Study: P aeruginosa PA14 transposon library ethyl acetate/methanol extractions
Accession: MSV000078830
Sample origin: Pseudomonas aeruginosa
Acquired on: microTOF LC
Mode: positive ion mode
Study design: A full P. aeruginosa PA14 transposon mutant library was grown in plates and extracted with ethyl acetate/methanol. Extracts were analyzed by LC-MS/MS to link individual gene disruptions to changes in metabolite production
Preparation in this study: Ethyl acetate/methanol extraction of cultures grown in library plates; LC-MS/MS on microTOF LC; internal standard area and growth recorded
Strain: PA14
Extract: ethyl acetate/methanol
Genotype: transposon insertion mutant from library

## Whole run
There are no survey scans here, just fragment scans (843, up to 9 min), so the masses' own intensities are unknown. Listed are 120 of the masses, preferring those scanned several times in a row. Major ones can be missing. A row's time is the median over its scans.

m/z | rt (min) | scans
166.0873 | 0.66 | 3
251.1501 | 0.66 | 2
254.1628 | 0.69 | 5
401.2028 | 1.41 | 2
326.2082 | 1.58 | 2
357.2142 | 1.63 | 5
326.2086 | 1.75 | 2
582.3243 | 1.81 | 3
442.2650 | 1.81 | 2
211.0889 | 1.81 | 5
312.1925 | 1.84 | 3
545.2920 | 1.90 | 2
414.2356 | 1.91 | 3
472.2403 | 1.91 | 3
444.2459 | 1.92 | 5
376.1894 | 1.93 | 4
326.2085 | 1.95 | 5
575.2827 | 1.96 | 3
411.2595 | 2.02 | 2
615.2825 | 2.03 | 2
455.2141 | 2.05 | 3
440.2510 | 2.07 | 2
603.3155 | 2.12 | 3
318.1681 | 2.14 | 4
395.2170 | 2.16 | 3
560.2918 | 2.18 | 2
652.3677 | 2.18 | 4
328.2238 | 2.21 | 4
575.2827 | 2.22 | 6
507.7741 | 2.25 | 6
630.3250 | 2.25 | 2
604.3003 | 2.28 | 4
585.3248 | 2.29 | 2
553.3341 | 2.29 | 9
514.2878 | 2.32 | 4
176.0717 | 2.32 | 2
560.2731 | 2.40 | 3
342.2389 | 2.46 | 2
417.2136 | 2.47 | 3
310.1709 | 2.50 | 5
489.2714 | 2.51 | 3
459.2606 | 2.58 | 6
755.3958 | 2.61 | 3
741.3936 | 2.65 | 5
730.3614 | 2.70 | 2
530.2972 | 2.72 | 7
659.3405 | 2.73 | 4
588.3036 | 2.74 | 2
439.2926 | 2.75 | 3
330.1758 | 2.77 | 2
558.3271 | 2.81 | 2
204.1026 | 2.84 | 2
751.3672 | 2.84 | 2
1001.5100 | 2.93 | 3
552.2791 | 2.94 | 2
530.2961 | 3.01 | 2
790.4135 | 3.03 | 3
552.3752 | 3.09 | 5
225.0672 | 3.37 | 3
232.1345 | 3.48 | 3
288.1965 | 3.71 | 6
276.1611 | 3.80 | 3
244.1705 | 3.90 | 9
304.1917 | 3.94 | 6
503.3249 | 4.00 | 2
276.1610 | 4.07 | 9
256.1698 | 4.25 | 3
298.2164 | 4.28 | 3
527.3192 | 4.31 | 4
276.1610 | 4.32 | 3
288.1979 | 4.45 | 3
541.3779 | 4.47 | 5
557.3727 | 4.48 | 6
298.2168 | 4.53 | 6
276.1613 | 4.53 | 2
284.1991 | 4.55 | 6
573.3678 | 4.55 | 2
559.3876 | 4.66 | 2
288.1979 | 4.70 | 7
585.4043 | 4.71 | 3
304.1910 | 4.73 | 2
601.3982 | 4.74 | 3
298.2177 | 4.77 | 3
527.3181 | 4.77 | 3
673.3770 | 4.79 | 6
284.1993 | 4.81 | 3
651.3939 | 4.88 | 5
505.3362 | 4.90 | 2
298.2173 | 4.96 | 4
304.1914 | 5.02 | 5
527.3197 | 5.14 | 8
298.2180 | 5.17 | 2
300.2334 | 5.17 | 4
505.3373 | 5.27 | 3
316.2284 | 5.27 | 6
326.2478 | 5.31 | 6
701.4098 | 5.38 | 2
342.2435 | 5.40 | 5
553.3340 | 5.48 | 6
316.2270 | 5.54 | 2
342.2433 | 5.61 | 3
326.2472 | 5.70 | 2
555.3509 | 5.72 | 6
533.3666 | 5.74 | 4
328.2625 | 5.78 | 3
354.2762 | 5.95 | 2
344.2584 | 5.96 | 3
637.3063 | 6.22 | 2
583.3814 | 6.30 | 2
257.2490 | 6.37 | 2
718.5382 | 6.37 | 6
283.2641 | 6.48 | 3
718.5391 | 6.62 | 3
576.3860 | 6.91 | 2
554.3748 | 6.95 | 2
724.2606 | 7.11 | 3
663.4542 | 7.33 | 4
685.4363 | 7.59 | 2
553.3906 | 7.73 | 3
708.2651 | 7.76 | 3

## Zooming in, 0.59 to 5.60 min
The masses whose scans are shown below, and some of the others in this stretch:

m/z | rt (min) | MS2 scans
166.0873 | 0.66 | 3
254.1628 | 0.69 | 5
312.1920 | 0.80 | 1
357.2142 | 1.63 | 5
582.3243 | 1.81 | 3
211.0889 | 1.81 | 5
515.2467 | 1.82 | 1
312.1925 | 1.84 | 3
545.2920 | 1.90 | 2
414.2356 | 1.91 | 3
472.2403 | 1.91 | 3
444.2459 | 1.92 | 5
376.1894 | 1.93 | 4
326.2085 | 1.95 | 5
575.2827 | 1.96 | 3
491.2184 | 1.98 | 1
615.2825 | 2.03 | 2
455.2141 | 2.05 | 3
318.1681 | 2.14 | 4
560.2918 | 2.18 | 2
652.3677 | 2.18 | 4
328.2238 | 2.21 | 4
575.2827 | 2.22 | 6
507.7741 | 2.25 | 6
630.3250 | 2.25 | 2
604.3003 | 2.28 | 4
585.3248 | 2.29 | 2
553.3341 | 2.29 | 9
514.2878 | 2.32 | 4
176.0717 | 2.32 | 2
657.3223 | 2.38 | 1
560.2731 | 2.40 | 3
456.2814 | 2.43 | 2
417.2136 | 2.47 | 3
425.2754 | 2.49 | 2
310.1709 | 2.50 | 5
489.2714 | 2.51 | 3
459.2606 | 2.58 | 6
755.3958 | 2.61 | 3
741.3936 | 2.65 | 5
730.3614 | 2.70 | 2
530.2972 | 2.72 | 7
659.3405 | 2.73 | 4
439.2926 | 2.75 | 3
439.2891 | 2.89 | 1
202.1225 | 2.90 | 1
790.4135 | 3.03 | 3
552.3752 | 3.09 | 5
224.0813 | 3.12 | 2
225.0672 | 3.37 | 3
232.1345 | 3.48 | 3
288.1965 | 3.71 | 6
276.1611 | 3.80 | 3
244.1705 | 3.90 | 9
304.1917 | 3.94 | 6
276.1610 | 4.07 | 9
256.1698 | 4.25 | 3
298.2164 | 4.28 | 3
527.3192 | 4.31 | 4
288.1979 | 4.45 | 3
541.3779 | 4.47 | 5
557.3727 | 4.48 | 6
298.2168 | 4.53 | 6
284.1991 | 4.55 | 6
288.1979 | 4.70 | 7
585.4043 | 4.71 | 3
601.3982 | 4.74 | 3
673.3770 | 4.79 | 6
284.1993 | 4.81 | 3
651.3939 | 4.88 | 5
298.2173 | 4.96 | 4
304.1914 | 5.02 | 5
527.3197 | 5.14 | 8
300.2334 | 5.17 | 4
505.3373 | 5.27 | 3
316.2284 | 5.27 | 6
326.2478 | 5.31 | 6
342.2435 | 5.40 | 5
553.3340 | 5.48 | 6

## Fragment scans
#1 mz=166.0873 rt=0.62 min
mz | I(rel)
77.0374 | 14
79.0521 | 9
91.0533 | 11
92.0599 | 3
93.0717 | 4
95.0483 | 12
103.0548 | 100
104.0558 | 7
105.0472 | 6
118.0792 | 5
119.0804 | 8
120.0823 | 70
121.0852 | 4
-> [M+H]+ of C9H11NO2: Phenylalanine, NC(Cc1ccccc1)C(=O)O. Likely class: Carboxylic acids and derivatives.
Ranked candidates for C9H11NO2 [M+H]+: Phenylalanine, NC(Cc1ccccc1)C(=O)O 92%; something else 8%
Peak assignments: 77.0374 C6H5+ phenyl; 91.0533 C7H7+ benzyl/tropylium; 93.0717 C7H9+ (piece *Cc1ccccc1); 95.0483 C6H7O+ (C3H5NO lost); 103.0548 C8H7+ (CH5NO2 lost); 120.0823 C8H10N+ phenylalanine immonium

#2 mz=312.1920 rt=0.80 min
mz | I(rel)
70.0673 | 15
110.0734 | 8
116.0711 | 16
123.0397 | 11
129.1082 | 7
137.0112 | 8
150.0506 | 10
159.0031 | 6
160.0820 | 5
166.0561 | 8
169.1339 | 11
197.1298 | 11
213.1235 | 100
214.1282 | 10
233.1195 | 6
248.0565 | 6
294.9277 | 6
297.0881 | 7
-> [M+H]+ of C15H25N3O4: Val-pro-pro, CC(C)C(N)C(=O)N1CCCC1C(=O)N1CCCC1C(=O)O, or an isomer much like it. Likely class: Polypeptides.
Peak assignments: 116.0711 C5H10NO2+; 123.0397 C2H7N2O4+; 150.0506 C3H8N3O4+; 169.1339 C9H17N2O+; 197.1298 C10H17N2O2+; 213.1235 C10H17N2O3+ (C5H9NO lost); 233.1195 C14H17O3+

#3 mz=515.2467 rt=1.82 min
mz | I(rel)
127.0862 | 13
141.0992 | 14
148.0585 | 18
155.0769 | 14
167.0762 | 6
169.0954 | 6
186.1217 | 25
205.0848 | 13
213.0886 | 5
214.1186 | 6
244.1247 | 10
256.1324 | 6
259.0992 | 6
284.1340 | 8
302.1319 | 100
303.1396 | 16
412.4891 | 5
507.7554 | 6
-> Likely formula C21H34N6O9 ([M+H]+, ion C21H35N6O9+). Likely class: Carboxylic acids and derivatives.
Ranked candidates for C21H34N6O9 [M+H]+: CC(C)C(NC(=O)C(N)CC(N)=O)C(=O)N1CCCC1C(=O)NCC(=O)NC(CCC(=O)O)C(=O)O (in silico) 21%; something else 79%
Peak assignments: 127.0862 C6H11N2O+; 214.1186 C9H16N3O3+; 244.1247 C5H18N5O6+; 256.1324 C16H18NO2+

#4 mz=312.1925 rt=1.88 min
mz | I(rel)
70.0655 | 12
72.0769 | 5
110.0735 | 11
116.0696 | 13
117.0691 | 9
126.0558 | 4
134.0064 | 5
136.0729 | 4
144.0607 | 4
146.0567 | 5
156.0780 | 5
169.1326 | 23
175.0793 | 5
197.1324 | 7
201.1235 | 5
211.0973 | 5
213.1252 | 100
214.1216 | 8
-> [M+H]+ of C15H25N3O4: Val-pro-pro, CC(C)C(N)C(=O)N1CCCC1C(=O)N1CCCC1C(=O)O, or an isomer much like it. Likely class: Polypeptides.
Peak assignments: 70.0655 C4H8N+; 116.0696 C5H10NO2+; 117.0691 C9H9+; 126.0558 C6H8NO2+; 146.0567 C4H8N3O3+; 169.1326 C9H17N2O+; 201.1235 C9H17N2O3+; 211.0973 C11H15O4+; 213.1252 C10H17N2O3+ (C5H9NO lost); 214.1216 C14H16NO+

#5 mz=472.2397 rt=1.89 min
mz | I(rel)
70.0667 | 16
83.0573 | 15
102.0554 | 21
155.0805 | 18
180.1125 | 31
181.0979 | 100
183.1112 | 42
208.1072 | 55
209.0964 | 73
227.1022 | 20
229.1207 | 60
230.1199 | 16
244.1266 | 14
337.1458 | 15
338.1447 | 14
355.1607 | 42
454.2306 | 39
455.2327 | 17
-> Likely formula C20H33N5O8 ([M+H]+, ion C20H34N5O8+).
Ranked candidates for C20H33N5O8 [M+H]+: CC(C)C(NC(=O)C(CCC(=O)O)NC(=O)C1CCCN1C(=O)C(N)CCC(N)=O)C(=O)O (in silico) 12%; something else 88%
Peak assignments: 70.0667 C4H8N+; 102.0554 C4H8NO2+; 155.0805 C7H11N2O2+; 180.1125 C9H14N3O+; 181.0979 C9H13N2O2+; 208.1072 C10H14N3O2+; 209.0964 C15H13O+; 227.1022 C10H15N2O4+; 230.1199 C14H16NO2+; 338.1447 C14H20N5O5+; 355.1607 C15H23N4O6+; 454.2306 C20H32N5O7+ (H2O lost)

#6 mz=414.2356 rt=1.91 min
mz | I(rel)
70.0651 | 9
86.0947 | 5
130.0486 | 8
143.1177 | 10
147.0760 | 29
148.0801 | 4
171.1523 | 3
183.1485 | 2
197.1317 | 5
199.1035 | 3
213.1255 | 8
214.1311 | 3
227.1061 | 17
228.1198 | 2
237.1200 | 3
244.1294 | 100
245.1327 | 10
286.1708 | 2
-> Likely formula C18H31N5O6 ([M+H]+, ion C18H32N5O6+). Likely class: Polypeptides.
Ranked candidates for C18H31N5O6 [M+H]+: CCC(C)C(NC(=O)CN)C(=O)N1CCCC1C(=O)NC(CCC(N)=O)C(=O)O (in silico) 11%; CC(C)CC(NC(=O)CN)C(=O)N1CCCC1C(=O)NC(CCC(N)=O)C(=O)O (in silico) 5%; something else 84%
Peak assignments: 70.0651 C4H8N+; 86.0947 C5H12N+; 143.1177 C7H15N2O+; 147.0760 C5H11N2O3+; 197.1317 C15H17+; 227.1061 C15H15O2+; 244.1294 C10H18N3O4+

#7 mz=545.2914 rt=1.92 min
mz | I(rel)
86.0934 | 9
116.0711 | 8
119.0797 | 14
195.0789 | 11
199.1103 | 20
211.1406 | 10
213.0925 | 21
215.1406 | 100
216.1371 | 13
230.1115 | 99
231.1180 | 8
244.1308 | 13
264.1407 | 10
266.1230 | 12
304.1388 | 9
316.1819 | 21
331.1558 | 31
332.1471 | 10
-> Likely formula C23H40N6O9 ([M+H]+, ion C23H41N6O9+). Likely class: Carboxylic acids and derivatives.
Peak assignments: 116.0711 C5H10NO2+; 211.1406 C6H19N4O4+; 216.1371 C14H18NO+; 264.1407 C18H18NO+; 304.1388 C13H22NO7+; 316.1819 C9H26N5O7+; 331.1558 C8H23N6O8+; 332.1471 C13H22N3O7+

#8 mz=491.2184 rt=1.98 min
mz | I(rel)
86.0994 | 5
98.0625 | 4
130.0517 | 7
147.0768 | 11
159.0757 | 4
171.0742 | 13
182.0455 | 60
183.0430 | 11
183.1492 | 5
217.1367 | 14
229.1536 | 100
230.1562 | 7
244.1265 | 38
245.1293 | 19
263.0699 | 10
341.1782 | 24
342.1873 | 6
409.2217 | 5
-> Likely formula C20H34N4O8S ([M+H]+, ion C20H35N4O8S+). Likely class: Polypeptides.
Peak assignments: 130.0517 C5H8NO3+; 147.0768 C5H11N2O3+; 159.0757 C6H11N2O3+; 182.0455 C8H8NO4+; 183.1492 C10H19N2O+; 217.1367 C10H21N2OS+; 229.1536 C11H21N2O3+; 244.1265 C10H18N3O4+

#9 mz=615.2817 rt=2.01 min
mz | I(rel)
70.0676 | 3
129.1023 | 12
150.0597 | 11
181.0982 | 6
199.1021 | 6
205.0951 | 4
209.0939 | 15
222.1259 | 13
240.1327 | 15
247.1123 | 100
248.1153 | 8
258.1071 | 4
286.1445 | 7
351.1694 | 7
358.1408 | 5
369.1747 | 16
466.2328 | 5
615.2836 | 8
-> Likely formula C26H42N6O9S ([M+H]+, ion C26H43N6O9S+).
Ranked candidates for C26H42N6O9S [M+H]+: CSCCC(NC(=O)C1CCCN1C(=O)C(CCC(=O)O)NC(=O)C(CCCCN)NC(=O)C1CCC(=O)N1)C(=O)O (in silico) 22%; something else 78%
Peak assignments: 129.1023 C6H13N2O+; 150.0597 C5H12NO2S+; 181.0982 C9H13N2O2+; 615.2836 C26H43N6O9S+ precursor

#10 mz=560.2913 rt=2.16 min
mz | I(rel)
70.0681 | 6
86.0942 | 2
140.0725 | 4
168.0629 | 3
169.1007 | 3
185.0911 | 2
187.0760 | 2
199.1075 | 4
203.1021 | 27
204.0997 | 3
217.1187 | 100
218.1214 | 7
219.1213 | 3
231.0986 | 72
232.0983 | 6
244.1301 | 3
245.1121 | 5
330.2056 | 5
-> Likely formula C24H41N5O10 ([M+H]+, ion C24H42N5O10+). Likely class: Polypeptides.
Ranked candidates for C24H41N5O10 [M+H]+: CCC(C)C(NC(=O)C(CCC(=O)O)NC(=O)C(N)C(C)O)C(=O)N1CCCC1C(=O)NC(C(=O)O)C(C)O (in silico) 12%; CC(C)CC(NC(=O)C(CCC(=O)O)NC(=O)C(N)C(C)O)C(=O)N1CCCC1C(=O)NC(C(=O)O)C(C)O (in silico) 7%; something else 81%
Peak assignments: 203.1021 C8H15N2O4+; 217.1187 C9H17N2O4+; 231.0986 C9H15N2O5+; 232.0983 C13H14NO3+; 245.1121 C10H17N2O5+

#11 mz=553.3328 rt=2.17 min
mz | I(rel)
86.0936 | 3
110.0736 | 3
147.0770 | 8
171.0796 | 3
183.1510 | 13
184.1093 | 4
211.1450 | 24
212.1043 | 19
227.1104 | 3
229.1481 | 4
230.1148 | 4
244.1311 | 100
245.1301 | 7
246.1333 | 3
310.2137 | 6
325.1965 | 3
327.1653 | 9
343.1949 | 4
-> Likely formula C26H44N6O7 ([M+H]+, ion C26H45N6O7+).
Peak assignments: 147.0770 C5H11N2O3+; 183.1510 C10H19N2O+; 211.1450 C11H19N2O2+

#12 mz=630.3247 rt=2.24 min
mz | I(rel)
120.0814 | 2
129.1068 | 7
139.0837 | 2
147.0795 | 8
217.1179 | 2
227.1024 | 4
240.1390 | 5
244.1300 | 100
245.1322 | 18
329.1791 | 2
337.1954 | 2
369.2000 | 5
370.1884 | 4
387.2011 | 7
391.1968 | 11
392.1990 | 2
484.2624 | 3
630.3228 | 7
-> Likely formula C30H43N7O8 ([M+H]+, ion C30H44N7O8+). Likely class: Polypeptides.
Ranked candidates for C30H43N7O8 [M+H]+: NCCCCC(NC(=O)C1CCC(=O)N1)C(=O)NC(Cc1ccccc1)C(=O)N1CCCC1C(=O)NC(CCC(N)=O)C(=O)O (in silico) 23%; something else 77%
Peak assignments: 147.0795 C10H11O+; 630.3228 C30H44N7O8+ precursor

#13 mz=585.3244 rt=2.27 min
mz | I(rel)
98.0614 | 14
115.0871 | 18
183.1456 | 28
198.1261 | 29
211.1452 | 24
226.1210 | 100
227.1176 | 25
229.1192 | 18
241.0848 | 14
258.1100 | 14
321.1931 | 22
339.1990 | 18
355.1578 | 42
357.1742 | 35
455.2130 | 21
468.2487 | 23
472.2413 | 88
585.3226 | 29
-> Likely formula C26H44N6O9 ([M+H]+, ion C26H45N6O9+).
Ranked candidates for C26H44N6O9 [M+H]+: CC(C)CC(N)C(=O)N1CCCC1C(=O)NC(CCC(N)=O)C(=O)NC(CCC(=O)O)C(=O)NC(C(=O)O)C(C)C (in silico) 11%; CCC(C)C(N)C(=O)N1CCCC1C(=O)NC(CCC(N)=O)C(=O)NC(CCC(=O)O)C(=O)NC(C(=O)O)C(C)C (in silico) 6%; something else 83%
Peak assignments: 98.0614 C5H8NO+; 115.0871 C5H11N2O+; 198.1261 C14H16N+; 211.1452 C11H19N2O2+; 227.1176 C14H15N2O+; 468.2487 C21H34N5O7+; 585.3226 C26H45N6O9+ precursor

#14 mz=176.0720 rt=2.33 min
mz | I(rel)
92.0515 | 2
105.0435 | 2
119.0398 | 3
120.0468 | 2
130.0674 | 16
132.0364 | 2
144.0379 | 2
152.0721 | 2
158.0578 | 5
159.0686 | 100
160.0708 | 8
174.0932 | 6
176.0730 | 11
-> Likely formula C10H9NO2 ([M+H]+, ion C10H10NO2+).
Ranked candidates for C10H9NO2 [M+H]+: Cc1cc(O)c2ccccc2[n+]1[O-] (in silico) 17%; something else 83%

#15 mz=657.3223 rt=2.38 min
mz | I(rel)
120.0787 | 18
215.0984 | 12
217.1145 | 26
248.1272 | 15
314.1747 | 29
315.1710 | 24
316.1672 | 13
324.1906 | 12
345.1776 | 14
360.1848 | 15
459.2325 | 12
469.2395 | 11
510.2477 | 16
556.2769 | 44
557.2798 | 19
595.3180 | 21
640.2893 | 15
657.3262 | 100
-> Ion formula C30H46N6NaO9+; adduct and structure open. Another ion of the same compound would help confirm this.
Peak assignments: 120.0787 C6H11NNa+; 217.1145 C7H18N2NaO4+; 595.3180 C29H44N6NaO6+ (CH2O3 lost); 640.2893 C30H43N5NaO9+ (NH3 lost); 657.3262 C30H46N6NaO9+ precursor

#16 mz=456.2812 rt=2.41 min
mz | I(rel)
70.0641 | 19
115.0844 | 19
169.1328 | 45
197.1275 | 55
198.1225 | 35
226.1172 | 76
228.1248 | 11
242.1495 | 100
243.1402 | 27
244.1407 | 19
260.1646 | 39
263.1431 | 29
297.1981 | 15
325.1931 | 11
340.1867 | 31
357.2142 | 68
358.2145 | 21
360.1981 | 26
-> Likely formula C21H37N5O6 ([M+H]+, ion C21H38N5O6+).
Ranked candidates for C21H37N5O6 [M+H]+: CC(C)CC(NC(=O)C(CCC(N)=O)NC(=O)C1CCCN1C(=O)C(N)C(C)C)C(=O)O (in silico) 15%; CCC(C)C(NC(=O)C(CCC(N)=O)NC(=O)C1CCCN1C(=O)C(N)C(C)C)C(=O)O (in silico) 5%; something else 80%
Peak assignments: 70.0641 C4H8N+; 169.1328 C9H17N2O+; 197.1275 C10H17N2O2+; 198.1225 C9H16N3O2+; 242.1495 C11H20N3O3+; 243.1402 C16H19O2+; 244.1407 C9H18N5O3+; 260.1646 C16H22NO2+; 297.1981 C19H25N2O+; 325.1931 C20H25N2O2+; 340.1867 C16H26N3O5+; 357.2142 C16H29N4O5+ (C5H9NO lost); 358.2145 C20H28N3O3+

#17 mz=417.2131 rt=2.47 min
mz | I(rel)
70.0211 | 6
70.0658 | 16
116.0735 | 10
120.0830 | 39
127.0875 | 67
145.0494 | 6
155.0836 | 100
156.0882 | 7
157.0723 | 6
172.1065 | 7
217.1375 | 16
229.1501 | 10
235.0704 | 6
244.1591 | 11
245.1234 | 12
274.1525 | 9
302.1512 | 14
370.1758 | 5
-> Likely formula C21H28N4O5 ([M+H]+, ion C21H29N4O5+). Likely class: Polypeptides.
Ranked candidates for C21H28N4O5 [M+H]+: NCC(=O)N1CCCC1C(=O)NC(Cc1ccccc1)C(=O)N1CCCC1C(=O)O (in silico) 21%; something else 79%
Peak assignments: 70.0658 C4H8N+; 127.0875 C6H11N2O+; 155.0836 C12H11+; 157.0723 C5H9N4O2+; 172.1065 C7H14N3O2+; 235.0704 C11H11N2O4+; 245.1234 C9H17N4O4+; 302.1512 C16H20N3O3+; 370.1758 C20H24N3O4+ (CH5NO lost)

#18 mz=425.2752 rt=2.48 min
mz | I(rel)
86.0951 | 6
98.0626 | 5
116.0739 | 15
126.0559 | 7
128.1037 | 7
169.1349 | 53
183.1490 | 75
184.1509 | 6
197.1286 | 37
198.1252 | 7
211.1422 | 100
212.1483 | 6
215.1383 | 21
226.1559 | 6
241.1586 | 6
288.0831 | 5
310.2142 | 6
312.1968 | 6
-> Likely formula C21H36N4O5 ([M+H]+, ion C21H37N4O5+).
Ranked candidates for C21H36N4O5 [M+H]+: CC(C)CC(N)C(=O)N1CCCC1C(=O)NC(C(=O)N1CCCC1C(=O)O)C(C)C (in silico) 14%; CCC(C)C(N)C(=O)N1CCCC1C(=O)NC(C(=O)N1CCCC1C(=O)O)C(C)C (in silico) 4%; something else 82%
Peak assignments: 86.0951 C5H12N+; 126.0559 C6H8NO2+; 169.1349 C9H17N2O+; 183.1490 C10H19N2O+; 197.1286 C10H17N2O2+; 215.1383 C10H19N2O3+; 226.1559 C11H20N3O2+; 310.2142 C16H28N3O3+; 312.1968 C20H26NO2+

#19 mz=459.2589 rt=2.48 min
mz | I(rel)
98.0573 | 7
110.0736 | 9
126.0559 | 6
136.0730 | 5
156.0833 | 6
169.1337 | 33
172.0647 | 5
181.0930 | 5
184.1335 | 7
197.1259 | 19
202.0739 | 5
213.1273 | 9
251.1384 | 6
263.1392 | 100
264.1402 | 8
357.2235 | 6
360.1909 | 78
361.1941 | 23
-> Likely formula C24H34N4O5 ([M+H]+, ion C24H35N4O5+). Likely class: Polypeptides.
Ranked candidates for C24H34N4O5 [M+H]+: CC(C)C(N)C(=O)N1CCCC1C(=O)N1CCCC1C(=O)NC(Cc1ccccc1)C(=O)O (in silico) 23%; something else 77%
Peak assignments: 126.0559 C6H8NO2+; 169.1337 C9H17N2O+; 181.0930 C4H13N4O4+; 184.1335 C10H18NO2+; 197.1259 C5H17N4O4+; 213.1273 C15H17O+; 251.1384 C13H19N2O3+; 263.1392 C14H19N2O3+; 360.1909 C19H26N3O4+ (C5H9NO lost)

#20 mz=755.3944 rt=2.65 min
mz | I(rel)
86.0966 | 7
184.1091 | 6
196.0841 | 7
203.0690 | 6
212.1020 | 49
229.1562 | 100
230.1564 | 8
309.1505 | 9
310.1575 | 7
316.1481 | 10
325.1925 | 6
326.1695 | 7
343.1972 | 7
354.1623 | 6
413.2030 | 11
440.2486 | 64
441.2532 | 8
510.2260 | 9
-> Likely formula C33H54N8O12 ([M+H]+, ion C33H55N8O12+).
Peak assignments: 86.0966 C5H12N+; 184.1091 C8H14N3O2+; 196.0841 C7H10N5O2+; 212.1020 C9H14N3O3+; 230.1564 C15H20NO+

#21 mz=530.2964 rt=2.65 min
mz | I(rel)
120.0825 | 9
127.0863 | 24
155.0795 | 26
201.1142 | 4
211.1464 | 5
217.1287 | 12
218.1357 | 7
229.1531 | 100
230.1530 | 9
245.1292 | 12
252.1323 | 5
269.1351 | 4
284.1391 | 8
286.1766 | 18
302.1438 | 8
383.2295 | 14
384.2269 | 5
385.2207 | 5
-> Likely formula C27H39N5O6 ([M+H]+, ion C27H40N5O6+). Likely class: Polypeptides.
Peak assignments: 120.0825 C8H10N+; 127.0863 C6H11N2O+; 217.1287 C8H17N4O3+; 229.1531 C11H21N2O3+; 230.1530 C15H20NO+; 245.1292 C14H17N2O2+; 284.1391 C16H18N3O2+; 286.1766 C13H24N3O4+; 302.1438 C11H20N5O5+

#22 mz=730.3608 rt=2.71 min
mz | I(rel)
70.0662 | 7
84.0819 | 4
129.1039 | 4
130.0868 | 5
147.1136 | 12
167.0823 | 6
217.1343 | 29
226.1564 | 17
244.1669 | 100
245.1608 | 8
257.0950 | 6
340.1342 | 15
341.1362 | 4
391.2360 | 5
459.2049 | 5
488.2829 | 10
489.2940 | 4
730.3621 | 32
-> Likely formula C35H51N7O8S ([M+H]+, ion C35H52N7O8S+). Likely class: Polypeptides.
Ranked candidates for C35H51N7O8S [M+H]+: CSCCC(NC(=O)C1CCC(=O)N1)C(=O)N1CCCC1C(=O)NC(Cc1ccccc1)C(=O)N1CCCC1C(=O)NC(CCCCN)C(=O)O (in silico) 22%; something else 78%
Peak assignments: 70.0662 C4H8N+; 129.1039 C6H13N2O+; 130.0868 C6H12NO2+; 147.1136 C6H15N2O2+; 167.0823 C8H11N2O2+; 245.1608 C10H21N4O3+; 730.3621 C35H52N7O8S+ precursor

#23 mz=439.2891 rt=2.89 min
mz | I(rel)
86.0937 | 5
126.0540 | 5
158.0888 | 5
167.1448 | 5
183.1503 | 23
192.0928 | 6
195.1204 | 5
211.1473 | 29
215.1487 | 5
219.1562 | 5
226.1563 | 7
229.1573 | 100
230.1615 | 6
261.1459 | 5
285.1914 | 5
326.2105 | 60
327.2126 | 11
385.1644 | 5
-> Likely formula C22H38N4O5 ([M+H]+, ion C22H39N4O5+). Likely class: Polypeptides.
Ranked candidates for C22H38N4O5 [M+H]+: CC(C)CC(N)C(=O)N1CCCC1C(=O)N1CCCC1C(=O)NC(CC(C)C)C(=O)O 13%; CCC(C)C(N)C(=O)N1CCCC1C(=O)N1CCCC1C(=O)NC(CC(C)C)C(=O)O (in silico) 6%; CCC(C)C(N)C(=O)N1CCCC1C(=O)N1CCCC1C(=O)NC(C(=O)O)C(C)CC (in silico) 5%; CCC(C)C(NC(=O)C1CCCN1C(=O)C1CCCN1C(=O)C(N)CC(C)C)C(=O)O (in silico) 4%; something else 72%
Peak assignments: 126.0540 C6H8NO2+; 167.1448 C11H19O+; 183.1503 C10H19N2O+; 211.1473 C16H19+; 215.1487 C9H19N4O2+; 285.1914 C13H25N4O3+

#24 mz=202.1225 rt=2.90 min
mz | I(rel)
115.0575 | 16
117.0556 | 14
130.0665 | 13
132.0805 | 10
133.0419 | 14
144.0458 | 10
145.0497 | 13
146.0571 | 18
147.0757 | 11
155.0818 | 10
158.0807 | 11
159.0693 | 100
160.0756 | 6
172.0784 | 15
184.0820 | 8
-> Likely formula C13H15NO ([M+H]+, ion C13H16NO+). Likely class: Quinolines and derivatives.
Ranked candidates for C13H15NO [M+H]+: 2-butyl-1H-quinolin-4-one, CCCCc1cc(=O)c2ccccc2[nH]1 44%; 3-butyl-2H-isoquinolin-1-one, CCCCc1cc2ccccc2c(=O)[nH]1 5%; 2-(2-methylpropyl)-1H-quinolin-4-one, CC(C)Cc1cc(=O)c2ccccc2[nH]1 3%; something else 48%
Peak assignments: 130.0665 C9H8N+ (C4H8O lost); 132.0805 C9H10N+ (C4H6O lost); 144.0458 C9H6NO+ (C4H10 lost)

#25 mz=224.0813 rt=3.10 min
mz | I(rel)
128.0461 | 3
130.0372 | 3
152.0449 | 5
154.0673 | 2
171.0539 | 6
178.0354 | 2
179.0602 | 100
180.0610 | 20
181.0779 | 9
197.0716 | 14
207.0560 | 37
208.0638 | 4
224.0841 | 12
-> [M+H]+ of C13H9N3O: phenazine-1-carboxamide, NC(=O)c1cccc2nc3ccccc3nc12. Likely class: Diazanaphthalenes.
Ranked candidates for C13H9N3O [M+H]+: phenazine-1-carboxamide, NC(=O)c1cccc2nc3ccccc3nc12 94%; something else 6%
Peak assignments: 171.0539 C10H7N2O+ (C3H3N lost); 179.0602 C12H7N2+ (CH3NO lost); 181.0779 C12H9N2+ (HNCO lost); 197.0716 C12H9N2O+ (HCN lost); 207.0560 C13H7N2O+ (NH3 lost); 224.0841 C13H10N3O+ precursor

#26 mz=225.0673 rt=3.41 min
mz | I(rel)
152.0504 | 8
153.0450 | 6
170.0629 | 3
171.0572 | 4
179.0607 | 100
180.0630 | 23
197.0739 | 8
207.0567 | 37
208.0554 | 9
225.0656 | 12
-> [M+H]+ of C13H8N2O2: phenazine-1-carboxylic acid, O=C(O)c1cccc2nc3ccccc3nc12. Likely class: Diazanaphthalenes.
Ranked candidates for C13H8N2O2 [M+H]+: phenazine-1-carboxylic acid, O=C(O)c1cccc2nc3ccccc3nc12 100%; something else 0%
Peak assignments: 152.0504 C11H6N+ (C2H3NO2 lost); 171.0572 C10H7N2O+ (C3H2O lost); 179.0607 C12H7N2+ (CH2O2 lost); 207.0567 C13H7N2O+ (H2O lost); 225.0656 C13H9N2O2+ precursor

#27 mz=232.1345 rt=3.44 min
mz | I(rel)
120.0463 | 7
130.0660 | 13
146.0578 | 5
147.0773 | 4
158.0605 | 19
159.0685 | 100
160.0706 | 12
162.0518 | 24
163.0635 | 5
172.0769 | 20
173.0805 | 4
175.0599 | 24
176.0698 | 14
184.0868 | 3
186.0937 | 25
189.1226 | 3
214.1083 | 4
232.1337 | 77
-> Likely formula C14H17NO2 ([M+H]+, ion C14H18NO2+). Likely class: Quinolines and derivatives.
Ranked candidates for C14H17NO2 [M+H]+: 1-hydroxy-2-pentylquinolin-4-one, CCCCCc1cc(=O)c2ccccc2n1O 50%; something else 50%
Peak assignments: 130.0660 C9H8N+; 158.0605 C10H8NO+ (C4H10O lost); 172.0769 C11H10NO+ (C3H8O lost); 176.0698 C10H10NO2+ (C4H8 lost); 232.1337 C14H18NO2+ precursor

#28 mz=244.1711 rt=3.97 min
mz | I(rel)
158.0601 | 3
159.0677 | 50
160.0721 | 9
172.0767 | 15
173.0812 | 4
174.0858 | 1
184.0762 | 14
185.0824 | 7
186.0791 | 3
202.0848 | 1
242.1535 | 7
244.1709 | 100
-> [M+H]+ of C16H21NO: HHQ, CCCCCCCc1cc(=O)c2ccccc2[nH]1. Likely class: Quinolines and derivatives.
Ranked candidates for C16H21NO [M+H]+: HHQ, CCCCCCCc1cc(=O)c2ccccc2[nH]1 96%; something else 4%
Peak assignments: 158.0601 C10H8NO+ (piece *Cc1cc(=O)c2ccccc2[nH]1); 172.0767 C11H10NO+ (piece *CCc1cc(=O)c2ccccc2[nH]1); 244.1709 C16H22NO+ precursor

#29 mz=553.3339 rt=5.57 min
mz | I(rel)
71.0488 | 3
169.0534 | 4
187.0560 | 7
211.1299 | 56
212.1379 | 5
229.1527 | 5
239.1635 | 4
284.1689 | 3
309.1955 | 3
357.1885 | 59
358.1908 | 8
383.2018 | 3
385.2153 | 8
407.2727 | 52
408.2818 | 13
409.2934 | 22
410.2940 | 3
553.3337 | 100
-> Likely formula C28H50O9 ([M+Na]+, ion C28H50NaO9+). Likely class: Fatty Acyls.
Ranked candidates for C28H50O9 [M+Na]+: CCCCCCC=CCC(CC(=O)OC(CCCCCCC)CC(=O)O)OC1OC(C)C(O)C(O)C1O 19%; CCCCCCCC=CC(CC(=O)O)OC(=O)CC(CCCCCCC)OC1OC(C)C(O)C(O)C1O (in silico) 10%; something else 71%
Peak assignments: 71.0488 C4H7O+; 211.1299 C10H20NaO3+; 385.2153 C18H34NaO7+; 407.2727 C22H40NaO5+; 553.3337 C28H50NaO9+ precursor

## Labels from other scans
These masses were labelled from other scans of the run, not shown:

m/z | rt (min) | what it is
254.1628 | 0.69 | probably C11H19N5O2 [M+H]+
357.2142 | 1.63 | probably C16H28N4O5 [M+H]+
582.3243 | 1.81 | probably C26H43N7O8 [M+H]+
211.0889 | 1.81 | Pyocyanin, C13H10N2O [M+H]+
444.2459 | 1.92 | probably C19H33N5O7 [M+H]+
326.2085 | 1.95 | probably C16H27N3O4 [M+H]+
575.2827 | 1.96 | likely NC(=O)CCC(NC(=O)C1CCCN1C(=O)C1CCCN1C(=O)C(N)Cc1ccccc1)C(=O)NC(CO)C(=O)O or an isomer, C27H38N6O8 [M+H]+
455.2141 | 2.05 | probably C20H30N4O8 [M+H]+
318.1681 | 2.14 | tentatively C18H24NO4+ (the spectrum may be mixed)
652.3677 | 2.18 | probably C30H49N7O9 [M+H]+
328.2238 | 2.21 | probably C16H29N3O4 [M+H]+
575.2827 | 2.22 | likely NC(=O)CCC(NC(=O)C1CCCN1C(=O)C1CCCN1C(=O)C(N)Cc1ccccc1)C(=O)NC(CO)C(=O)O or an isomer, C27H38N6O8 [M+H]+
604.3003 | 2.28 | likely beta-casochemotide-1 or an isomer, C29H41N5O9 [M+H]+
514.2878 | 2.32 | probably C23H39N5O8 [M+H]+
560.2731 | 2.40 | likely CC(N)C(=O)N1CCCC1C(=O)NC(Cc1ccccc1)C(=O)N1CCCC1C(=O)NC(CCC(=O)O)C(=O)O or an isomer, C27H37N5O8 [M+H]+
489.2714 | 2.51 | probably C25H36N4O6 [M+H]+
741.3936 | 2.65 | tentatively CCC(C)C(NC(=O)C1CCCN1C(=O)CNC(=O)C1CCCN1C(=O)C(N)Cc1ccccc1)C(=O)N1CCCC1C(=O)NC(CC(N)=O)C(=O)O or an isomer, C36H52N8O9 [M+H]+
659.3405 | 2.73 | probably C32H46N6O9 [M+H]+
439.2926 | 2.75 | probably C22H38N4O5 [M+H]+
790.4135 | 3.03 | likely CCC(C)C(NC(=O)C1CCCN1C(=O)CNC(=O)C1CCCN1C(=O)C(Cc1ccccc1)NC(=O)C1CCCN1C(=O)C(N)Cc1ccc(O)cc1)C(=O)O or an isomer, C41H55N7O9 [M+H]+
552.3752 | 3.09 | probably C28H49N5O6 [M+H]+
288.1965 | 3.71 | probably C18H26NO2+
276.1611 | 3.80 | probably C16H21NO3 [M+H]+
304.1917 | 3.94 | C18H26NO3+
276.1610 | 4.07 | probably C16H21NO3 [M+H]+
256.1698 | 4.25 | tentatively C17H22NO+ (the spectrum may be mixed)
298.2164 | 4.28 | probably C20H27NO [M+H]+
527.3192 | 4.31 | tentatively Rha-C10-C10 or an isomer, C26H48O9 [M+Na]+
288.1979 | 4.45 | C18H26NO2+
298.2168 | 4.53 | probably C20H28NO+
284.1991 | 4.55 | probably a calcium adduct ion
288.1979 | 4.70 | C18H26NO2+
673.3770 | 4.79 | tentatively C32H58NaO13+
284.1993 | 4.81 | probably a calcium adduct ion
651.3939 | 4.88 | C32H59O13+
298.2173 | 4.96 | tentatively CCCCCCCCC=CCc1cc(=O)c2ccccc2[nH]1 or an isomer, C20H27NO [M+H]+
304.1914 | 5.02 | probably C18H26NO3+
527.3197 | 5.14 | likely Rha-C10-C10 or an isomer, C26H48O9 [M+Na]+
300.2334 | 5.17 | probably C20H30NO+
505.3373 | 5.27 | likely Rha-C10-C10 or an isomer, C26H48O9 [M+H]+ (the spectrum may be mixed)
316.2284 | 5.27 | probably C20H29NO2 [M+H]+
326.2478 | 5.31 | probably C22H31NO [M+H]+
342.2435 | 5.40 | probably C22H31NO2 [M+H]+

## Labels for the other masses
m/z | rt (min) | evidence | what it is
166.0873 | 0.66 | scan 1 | Phenylalanine, C9H11NO2 [M+H]+
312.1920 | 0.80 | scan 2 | Val-pro-pro or an isomer, C15H25N3O4 [M+H]+
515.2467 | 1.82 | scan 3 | probably C21H34N6O9 [M+H]+
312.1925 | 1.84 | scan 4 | Val-pro-pro or an isomer, C15H25N3O4 [M+H]+
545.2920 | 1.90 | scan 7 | probably C23H40N6O9 [M+H]+
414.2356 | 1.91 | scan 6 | probably C18H31N5O6 [M+H]+
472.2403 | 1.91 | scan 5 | probably C20H33N5O8 [M+H]+
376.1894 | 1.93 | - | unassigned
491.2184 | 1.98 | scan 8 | probably C20H34N4O8S [M+H]+
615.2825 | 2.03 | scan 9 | probably C26H42N6O9S [M+H]+
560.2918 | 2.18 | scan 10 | probably C24H41N5O10 [M+H]+
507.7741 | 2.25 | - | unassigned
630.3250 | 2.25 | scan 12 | probably C30H43N7O8 [M+H]+
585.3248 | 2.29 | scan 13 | probably C26H44N6O9 [M+H]+
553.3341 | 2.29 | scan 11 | probably C26H44N6O7 [M+H]+
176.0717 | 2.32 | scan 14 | probably C10H9NO2 [M+H]+
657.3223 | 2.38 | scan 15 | probably C30H46N6NaO9+
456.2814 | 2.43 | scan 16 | probably C21H37N5O6 [M+H]+
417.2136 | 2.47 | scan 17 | probably C21H28N4O5 [M+H]+
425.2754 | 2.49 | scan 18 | probably C21H36N4O5 [M+H]+
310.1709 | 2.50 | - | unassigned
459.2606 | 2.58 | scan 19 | probably C24H34N4O5 [M+H]+
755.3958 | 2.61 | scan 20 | probably C33H54N8O12 [M+H]+
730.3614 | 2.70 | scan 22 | probably C35H51N7O8S [M+H]+
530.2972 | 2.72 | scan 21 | probably C27H39N5O6 [M+H]+
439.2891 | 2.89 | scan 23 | probably C22H38N4O5 [M+H]+
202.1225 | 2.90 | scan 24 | probably C13H15NO [M+H]+
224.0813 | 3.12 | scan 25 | phenazine-1-carboxamide, C13H9N3O [M+H]+
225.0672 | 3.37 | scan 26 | phenazine-1-carboxylic acid, C13H8N2O2 [M+H]+
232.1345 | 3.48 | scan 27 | probably C14H17NO2 [M+H]+
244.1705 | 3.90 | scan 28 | HHQ, C16H21NO [M+H]+
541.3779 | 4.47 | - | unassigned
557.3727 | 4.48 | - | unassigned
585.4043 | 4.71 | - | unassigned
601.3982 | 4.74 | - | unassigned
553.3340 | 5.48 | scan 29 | probably C28H50O9 [M+Na]+